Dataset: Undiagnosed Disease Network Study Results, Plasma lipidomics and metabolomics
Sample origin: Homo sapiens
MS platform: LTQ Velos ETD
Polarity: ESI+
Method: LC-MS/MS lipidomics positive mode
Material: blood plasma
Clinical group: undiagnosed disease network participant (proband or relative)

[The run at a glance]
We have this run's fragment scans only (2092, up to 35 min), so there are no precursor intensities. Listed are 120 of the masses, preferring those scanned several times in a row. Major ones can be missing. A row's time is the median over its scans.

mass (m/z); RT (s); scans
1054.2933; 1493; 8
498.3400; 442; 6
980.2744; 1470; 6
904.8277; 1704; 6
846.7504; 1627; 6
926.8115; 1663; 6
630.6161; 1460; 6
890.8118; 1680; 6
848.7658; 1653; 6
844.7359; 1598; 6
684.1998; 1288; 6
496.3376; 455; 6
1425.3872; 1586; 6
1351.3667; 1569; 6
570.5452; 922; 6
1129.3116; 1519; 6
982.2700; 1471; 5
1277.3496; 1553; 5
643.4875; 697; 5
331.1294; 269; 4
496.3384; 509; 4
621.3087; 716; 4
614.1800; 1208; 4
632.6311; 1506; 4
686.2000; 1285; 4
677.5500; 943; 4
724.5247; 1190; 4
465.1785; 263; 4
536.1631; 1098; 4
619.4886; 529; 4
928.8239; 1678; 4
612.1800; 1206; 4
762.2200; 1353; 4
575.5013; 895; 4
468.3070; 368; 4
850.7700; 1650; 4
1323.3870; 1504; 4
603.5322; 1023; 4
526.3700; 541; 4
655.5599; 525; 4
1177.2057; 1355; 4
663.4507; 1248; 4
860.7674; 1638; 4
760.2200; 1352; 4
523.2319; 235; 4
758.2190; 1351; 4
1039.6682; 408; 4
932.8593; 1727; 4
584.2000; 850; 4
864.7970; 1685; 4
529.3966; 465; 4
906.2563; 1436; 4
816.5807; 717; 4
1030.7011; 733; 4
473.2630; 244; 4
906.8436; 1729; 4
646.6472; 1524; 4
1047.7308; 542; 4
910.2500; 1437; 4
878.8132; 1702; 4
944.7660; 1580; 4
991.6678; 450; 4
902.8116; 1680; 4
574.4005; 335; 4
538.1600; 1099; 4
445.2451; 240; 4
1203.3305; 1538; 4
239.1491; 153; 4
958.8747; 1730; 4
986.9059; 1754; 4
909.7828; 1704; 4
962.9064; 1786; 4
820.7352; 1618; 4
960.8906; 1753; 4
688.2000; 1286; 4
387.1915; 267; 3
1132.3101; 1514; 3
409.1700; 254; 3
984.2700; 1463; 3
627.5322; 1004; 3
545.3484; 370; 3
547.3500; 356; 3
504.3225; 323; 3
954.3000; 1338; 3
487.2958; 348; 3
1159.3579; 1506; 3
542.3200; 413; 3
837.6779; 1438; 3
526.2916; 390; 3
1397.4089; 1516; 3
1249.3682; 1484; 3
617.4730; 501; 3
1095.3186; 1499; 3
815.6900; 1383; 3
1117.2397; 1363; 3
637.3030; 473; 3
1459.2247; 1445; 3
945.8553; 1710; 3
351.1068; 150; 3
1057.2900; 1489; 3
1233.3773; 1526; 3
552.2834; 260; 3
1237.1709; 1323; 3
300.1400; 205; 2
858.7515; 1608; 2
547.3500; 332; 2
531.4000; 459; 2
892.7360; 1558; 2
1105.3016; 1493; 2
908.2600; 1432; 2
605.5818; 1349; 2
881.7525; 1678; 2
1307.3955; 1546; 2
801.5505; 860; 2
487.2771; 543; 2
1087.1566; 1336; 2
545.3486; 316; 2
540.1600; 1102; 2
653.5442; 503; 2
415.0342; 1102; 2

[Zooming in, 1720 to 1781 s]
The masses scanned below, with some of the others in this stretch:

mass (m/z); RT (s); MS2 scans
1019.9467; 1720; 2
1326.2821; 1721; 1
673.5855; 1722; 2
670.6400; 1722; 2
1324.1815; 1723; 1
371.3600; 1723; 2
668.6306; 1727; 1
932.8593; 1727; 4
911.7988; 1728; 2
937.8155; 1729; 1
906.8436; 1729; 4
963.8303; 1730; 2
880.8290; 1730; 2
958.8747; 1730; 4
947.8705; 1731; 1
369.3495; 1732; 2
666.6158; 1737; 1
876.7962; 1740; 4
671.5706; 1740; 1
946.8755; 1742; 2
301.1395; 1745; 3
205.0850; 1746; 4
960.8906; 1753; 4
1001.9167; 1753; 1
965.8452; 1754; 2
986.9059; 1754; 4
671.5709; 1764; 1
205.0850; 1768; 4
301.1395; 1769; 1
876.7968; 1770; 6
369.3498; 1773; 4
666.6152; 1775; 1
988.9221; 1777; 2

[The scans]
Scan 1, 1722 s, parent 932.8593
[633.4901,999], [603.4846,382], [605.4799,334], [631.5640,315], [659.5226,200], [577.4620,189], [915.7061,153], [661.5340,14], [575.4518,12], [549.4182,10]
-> Composition C59H114NO6+; not identified further. Much of the strong signal is not assigned to this ion.

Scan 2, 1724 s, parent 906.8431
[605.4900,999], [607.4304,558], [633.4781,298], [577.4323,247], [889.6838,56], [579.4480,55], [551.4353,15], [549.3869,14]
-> Tentative composition C57H112NO6+. This scan alone may not settle the call. Much of the strong signal is not assigned to this ion.

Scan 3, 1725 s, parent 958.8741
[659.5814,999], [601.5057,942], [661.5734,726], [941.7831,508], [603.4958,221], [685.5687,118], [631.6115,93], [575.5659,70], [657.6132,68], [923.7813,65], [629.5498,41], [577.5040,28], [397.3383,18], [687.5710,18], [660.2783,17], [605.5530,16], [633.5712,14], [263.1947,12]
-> Tentative composition C61H116NO6+.
Peaks: m/z 661.5734 C42H77O5+; m/z 659.5814 C42H77NO4+•; m/z 657.6132 C44H81O3+; m/z 629.5498 C41H73O4+; m/z 603.4958 C38H67O5+; m/z 601.5057 C38H67NO4+•

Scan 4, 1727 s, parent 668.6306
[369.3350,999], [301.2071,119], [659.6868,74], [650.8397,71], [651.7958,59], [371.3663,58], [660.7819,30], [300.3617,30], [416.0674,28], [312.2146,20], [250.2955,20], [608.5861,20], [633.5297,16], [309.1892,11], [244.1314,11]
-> Tentative composition C45H82NO2+. Much of the strong signal is not assigned to this ion.

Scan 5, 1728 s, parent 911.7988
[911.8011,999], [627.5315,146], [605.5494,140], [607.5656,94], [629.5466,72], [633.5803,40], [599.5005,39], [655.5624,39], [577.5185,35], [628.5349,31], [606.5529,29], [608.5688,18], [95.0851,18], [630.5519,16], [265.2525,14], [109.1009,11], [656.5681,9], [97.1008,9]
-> Ion C57H108NaO6+, likely [M+Na]+ of C57H108O6; structure open. Class: Glycerolipids.
Peaks: m/z 911.8011 C57H108NaO6+ (precursor); m/z 655.5624 C41H76NaO4+; m/z 627.5315 C39H72NaO4+; m/z 599.5005 C37H68NaO4+; m/z 265.2525 C18H33O+; m/z 109.1009 C8H13+; m/z 97.1008 C7H13+; m/z 95.0851 C7H11+

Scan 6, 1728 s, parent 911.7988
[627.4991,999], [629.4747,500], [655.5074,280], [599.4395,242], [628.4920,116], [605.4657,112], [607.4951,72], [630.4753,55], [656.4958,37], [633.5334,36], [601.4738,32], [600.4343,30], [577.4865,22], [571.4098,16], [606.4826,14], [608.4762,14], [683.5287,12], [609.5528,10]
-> Composition C57H108NaO6+; not identified further. This scan alone may not settle the call.

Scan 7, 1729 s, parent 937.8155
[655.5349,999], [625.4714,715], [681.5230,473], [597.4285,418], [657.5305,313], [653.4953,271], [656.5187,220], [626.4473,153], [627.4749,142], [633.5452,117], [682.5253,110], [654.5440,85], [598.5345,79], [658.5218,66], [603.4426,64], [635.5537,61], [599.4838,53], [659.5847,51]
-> Composition C59H110NaO6+; not identified further. Another ion of the same compound would help confirm this.

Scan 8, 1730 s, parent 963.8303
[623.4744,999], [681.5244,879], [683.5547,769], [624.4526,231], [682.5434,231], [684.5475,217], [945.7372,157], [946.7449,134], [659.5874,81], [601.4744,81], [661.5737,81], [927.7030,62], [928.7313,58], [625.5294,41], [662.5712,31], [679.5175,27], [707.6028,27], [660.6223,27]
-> Composition C61H112NaO6+; not identified further. This scan alone may not settle the call.

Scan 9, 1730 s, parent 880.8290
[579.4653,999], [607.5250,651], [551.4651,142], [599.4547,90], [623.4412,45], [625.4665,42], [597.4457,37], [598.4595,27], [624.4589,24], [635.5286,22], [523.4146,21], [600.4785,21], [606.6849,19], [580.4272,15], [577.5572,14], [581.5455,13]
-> Tentative composition C55H110NO6+. Much of the strong signal is not assigned to this ion.

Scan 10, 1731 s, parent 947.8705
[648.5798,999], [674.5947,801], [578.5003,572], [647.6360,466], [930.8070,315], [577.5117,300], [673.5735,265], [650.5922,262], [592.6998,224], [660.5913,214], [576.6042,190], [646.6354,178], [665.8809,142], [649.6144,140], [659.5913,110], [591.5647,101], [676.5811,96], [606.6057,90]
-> Tentative composition C59H115N2O6+. Another ion of the same compound would help confirm this.
Peaks: m/z 674.5947 C42H78N2O4+•; m/z 660.5913 C42H78NO4+; m/z 659.5913 C38H79N2O6+; m/z 649.6144 C42H81O4+; m/z 648.5798 C40H76N2O4+•; m/z 647.6360 C43H83O3+; m/z 578.5003 C35H66N2O4+•; m/z 577.5117 C32H69N2O6+; m/z 576.6042 C39H78NO+

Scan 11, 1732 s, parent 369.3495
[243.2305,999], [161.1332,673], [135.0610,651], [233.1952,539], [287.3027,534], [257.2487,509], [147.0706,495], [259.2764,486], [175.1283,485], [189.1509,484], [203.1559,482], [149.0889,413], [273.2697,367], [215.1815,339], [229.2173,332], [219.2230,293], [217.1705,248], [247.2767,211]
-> Composition C27H45+; not identified further. This scan alone may not settle the call. Much of the strong signal is not assigned to this ion.

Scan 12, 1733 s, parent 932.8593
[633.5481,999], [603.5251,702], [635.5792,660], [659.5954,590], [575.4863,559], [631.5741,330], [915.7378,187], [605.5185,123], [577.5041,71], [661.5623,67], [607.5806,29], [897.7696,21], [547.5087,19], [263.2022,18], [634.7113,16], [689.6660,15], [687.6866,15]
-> Composition C59H114NO6+; not identified further.

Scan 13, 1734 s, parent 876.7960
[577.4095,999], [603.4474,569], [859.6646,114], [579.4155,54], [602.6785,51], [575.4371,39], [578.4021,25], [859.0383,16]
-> Tentative composition C55H106NO6+. Much of the strong signal is not assigned to this ion.

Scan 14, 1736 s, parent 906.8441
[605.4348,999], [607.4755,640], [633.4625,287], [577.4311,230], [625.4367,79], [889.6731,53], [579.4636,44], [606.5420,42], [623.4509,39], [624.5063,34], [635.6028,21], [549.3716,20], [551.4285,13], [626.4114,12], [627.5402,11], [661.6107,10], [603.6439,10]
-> Appears at about the same time as scan 5, and together they fit one molecule, C57H108O6, as [M+Na]+ there and [M+NH4]+ here. So this ion is probably C57H112NO6+.

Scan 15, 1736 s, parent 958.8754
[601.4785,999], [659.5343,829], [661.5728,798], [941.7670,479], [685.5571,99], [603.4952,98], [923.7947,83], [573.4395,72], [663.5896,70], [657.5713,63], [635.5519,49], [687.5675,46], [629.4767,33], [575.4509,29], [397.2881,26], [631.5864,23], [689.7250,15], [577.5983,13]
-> Tentative composition C61H116NO6+. Much of the strong signal is not assigned to this ion.

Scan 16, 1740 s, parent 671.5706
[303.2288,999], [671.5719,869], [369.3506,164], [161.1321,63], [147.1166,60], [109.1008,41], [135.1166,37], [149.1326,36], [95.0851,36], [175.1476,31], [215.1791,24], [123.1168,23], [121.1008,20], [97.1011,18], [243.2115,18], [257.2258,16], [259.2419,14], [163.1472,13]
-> Tentatively the lipid CE 18:2 (C45H76O2, [M+Na]+).
Peaks: m/z 671.5719 C45H76NaO2+ (precursor); m/z 303.2288 C18H32NaO2+; m/z 161.1321 C12H17+; m/z 147.1166 C11H15+; m/z 109.1008 C8H13+

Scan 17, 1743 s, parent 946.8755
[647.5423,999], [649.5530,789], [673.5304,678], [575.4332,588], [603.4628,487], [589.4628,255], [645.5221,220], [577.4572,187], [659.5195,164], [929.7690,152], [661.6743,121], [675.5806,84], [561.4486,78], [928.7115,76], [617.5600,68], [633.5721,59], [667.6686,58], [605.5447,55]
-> Tentative composition C60H116NO6+. Much of the strong signal is not assigned to this ion.

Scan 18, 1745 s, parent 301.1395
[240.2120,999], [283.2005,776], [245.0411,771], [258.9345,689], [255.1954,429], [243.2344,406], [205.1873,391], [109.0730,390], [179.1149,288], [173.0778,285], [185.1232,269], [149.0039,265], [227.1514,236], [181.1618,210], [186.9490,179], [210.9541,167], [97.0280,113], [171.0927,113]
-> Tentative composition C16H22NaO4+. This scan alone may not settle the call.

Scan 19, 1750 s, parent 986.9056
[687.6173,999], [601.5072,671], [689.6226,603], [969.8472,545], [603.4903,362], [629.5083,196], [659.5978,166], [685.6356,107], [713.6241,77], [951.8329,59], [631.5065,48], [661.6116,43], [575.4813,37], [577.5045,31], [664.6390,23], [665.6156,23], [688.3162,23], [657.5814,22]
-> Tentative composition C63H120NO6+.
Peaks: m/z 687.6173 C44H81NO4+•; m/z 661.6116 C43H81O4+; m/z 659.5978 C43H79O4+; m/z 601.5072 C38H67NO4+•

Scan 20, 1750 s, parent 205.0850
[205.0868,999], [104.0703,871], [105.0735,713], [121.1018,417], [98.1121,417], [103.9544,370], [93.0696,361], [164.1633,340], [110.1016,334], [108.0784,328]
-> Composition C12H13O3+; not identified further. This scan alone may not settle the call.

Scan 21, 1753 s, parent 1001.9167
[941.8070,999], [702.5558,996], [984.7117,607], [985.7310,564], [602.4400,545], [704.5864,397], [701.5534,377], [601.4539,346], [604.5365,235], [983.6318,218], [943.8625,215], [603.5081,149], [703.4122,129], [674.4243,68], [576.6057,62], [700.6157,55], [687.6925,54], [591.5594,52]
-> Tentative composition C63H121N2O6+. Another ion of the same compound would help confirm this. Much of the strong signal is not assigned to this ion.

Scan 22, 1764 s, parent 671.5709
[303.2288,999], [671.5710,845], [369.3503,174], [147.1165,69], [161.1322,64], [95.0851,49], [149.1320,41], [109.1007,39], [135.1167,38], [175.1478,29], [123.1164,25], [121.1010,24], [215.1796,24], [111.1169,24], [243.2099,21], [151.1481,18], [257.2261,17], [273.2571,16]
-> Tentatively the lipid CE 18:2 (C45H76O2, [M+Na]+).
Peaks: m/z 671.5710 C45H76NaO2+ (precursor); m/z 303.2288 C18H32NaO2+; m/z 161.1322 C12H17+; m/z 149.1320 C11H17+; m/z 147.1165 C11H15+; m/z 95.0851 C7H11+

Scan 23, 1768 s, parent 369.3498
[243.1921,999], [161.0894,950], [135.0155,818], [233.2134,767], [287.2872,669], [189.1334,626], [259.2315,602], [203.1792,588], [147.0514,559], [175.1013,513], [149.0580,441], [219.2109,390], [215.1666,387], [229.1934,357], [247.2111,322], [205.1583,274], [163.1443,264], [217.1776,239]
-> Tentative composition C27H45+. This scan alone may not settle the call. Much of the strong signal is not assigned to this ion.

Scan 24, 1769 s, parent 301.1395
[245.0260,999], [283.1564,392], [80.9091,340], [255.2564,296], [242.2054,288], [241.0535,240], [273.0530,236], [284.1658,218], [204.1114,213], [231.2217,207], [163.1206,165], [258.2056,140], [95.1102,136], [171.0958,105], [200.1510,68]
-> Tentative composition C16H22NaO4+. This scan alone may not settle the call.

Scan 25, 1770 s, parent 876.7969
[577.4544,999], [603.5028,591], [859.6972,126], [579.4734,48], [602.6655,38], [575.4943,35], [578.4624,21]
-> Tentative composition C55H106NO6+. This scan alone may not settle the call. Much of the strong signal is not assigned to this ion.

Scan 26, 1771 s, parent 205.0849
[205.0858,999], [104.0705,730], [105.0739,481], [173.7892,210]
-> Tentative composition C12H13O3+. This scan alone may not settle the call.

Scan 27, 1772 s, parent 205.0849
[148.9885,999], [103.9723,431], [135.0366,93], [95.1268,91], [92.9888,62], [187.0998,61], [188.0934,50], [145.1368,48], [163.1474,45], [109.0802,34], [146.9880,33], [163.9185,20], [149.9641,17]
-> Tentative composition C12H13O3+. This scan alone may not settle the call. Much of the strong signal is not assigned to this ion.

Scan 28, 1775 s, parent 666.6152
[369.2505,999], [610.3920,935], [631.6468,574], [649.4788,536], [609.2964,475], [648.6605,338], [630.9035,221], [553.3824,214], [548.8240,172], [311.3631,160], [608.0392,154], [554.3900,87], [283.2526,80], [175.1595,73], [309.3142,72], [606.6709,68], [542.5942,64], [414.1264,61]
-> Tentative composition C45H80NO2+. This scan alone may not settle the call. Much of the strong signal is not assigned to this ion.

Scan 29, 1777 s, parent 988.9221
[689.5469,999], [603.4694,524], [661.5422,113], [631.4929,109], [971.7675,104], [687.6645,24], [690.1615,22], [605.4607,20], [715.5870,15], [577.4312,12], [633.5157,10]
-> Tentative composition C63H122NO6+. Much of the strong signal is not assigned to this ion.

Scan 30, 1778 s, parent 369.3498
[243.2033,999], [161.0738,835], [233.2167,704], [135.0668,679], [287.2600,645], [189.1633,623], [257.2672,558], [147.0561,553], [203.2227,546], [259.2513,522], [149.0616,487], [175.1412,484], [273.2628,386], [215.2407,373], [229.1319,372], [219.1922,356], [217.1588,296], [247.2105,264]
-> Tentative composition C27H45+. This scan alone may not settle the call. Much of the strong signal is not assigned to this ion.

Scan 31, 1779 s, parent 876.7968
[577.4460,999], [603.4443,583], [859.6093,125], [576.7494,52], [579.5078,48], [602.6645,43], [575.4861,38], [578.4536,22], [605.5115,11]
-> Tentative composition C55H106NO6+. Much of the strong signal is not assigned to this ion.

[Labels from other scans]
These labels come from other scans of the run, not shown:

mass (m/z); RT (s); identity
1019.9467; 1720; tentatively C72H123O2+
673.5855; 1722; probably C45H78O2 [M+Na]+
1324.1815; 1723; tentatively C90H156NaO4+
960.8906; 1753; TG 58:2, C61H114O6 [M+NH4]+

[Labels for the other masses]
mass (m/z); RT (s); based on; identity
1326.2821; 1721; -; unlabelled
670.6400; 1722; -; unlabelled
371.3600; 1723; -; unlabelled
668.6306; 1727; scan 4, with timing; probably [M+NH4]+ of the molecule that gives 673.5855 (C45H78O2)
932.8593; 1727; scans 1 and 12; probably C59H114NO6+ (the spectrum may be mixed)
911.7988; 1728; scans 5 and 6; probably C57H108O6 [M+Na]+
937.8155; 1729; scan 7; probably C59H110NaO6+
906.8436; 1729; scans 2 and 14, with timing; probably [M+NH4]+ of the molecule that gives 911.7988 (C57H108O6)
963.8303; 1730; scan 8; probably C61H112NaO6+
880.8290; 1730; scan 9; tentatively C55H110NO6+ (the spectrum may be mixed)
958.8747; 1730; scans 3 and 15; tentatively C61H116NO6+
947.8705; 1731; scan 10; tentatively C59H115N2O6+
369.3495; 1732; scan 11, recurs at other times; probably C27H45+ (the spectrum may be mixed) (perhaps background, or a peak's tail)
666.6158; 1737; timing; probably [M+NH4]+ of the molecule that gives 671.5706 (tentatively CE 18:2)
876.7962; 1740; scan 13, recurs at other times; tentatively C55H106NO6+ (the spectrum may be mixed) (perhaps background, or a peak's tail)
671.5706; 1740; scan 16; tentatively CE 18:2, C45H76O2 [M+Na]+
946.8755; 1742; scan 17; tentatively C60H116NO6+ (the spectrum may be mixed)
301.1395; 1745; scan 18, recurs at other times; tentatively C16H22NaO4+ (perhaps background, or a peak's tail)
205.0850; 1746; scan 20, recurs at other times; probably C12H13O3+ (perhaps background, or a peak's tail)
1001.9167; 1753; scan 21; tentatively C63H121N2O6+ (the spectrum may be mixed)
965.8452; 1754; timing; probably [M+Na]+ of the molecule that gives 960.8906 (TG 58:2)
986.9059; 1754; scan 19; tentatively C63H120NO6+
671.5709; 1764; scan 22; tentatively CE 18:2, C45H76O2 [M+Na]+
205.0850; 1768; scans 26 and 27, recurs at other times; tentatively C12H13O3+ (perhaps background, or a peak's tail)
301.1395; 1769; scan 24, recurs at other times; tentatively C16H22NaO4+ (perhaps background, or a peak's tail)
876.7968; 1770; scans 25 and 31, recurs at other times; tentatively C55H106NO6+ (the spectrum may be mixed) (perhaps background, or a peak's tail)
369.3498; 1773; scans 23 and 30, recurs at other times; tentatively C27H45+ (the spectrum may be mixed) (perhaps background, or a peak's tail)
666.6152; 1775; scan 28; tentatively C45H80NO2+ (the spectrum may be mixed)
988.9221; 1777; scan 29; tentatively C63H122NO6+ (the spectrum may be mixed)

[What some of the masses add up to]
- At 1722 s, 2 masses probably come from one molecule, C45H78O2: 673.5855 [M+Na]+ and 668.6306 [M+NH4]+.
- At 1728 s, 2 masses probably come from one molecule, C57H108O6: 911.7988 [M+Na]+ and 906.8436 [M+NH4]+.
- At 1740 s, 2 masses probably come from one molecule, tentatively CE 18:2 (C45H76O2): 671.5706 [M+Na]+ and 666.6158 [M+NH4]+.
- At 1753 s, 2 masses probably come from one molecule, TG 58:2 (C61H114O6): 960.8906 [M+NH4]+ and 965.8452 [M+Na]+.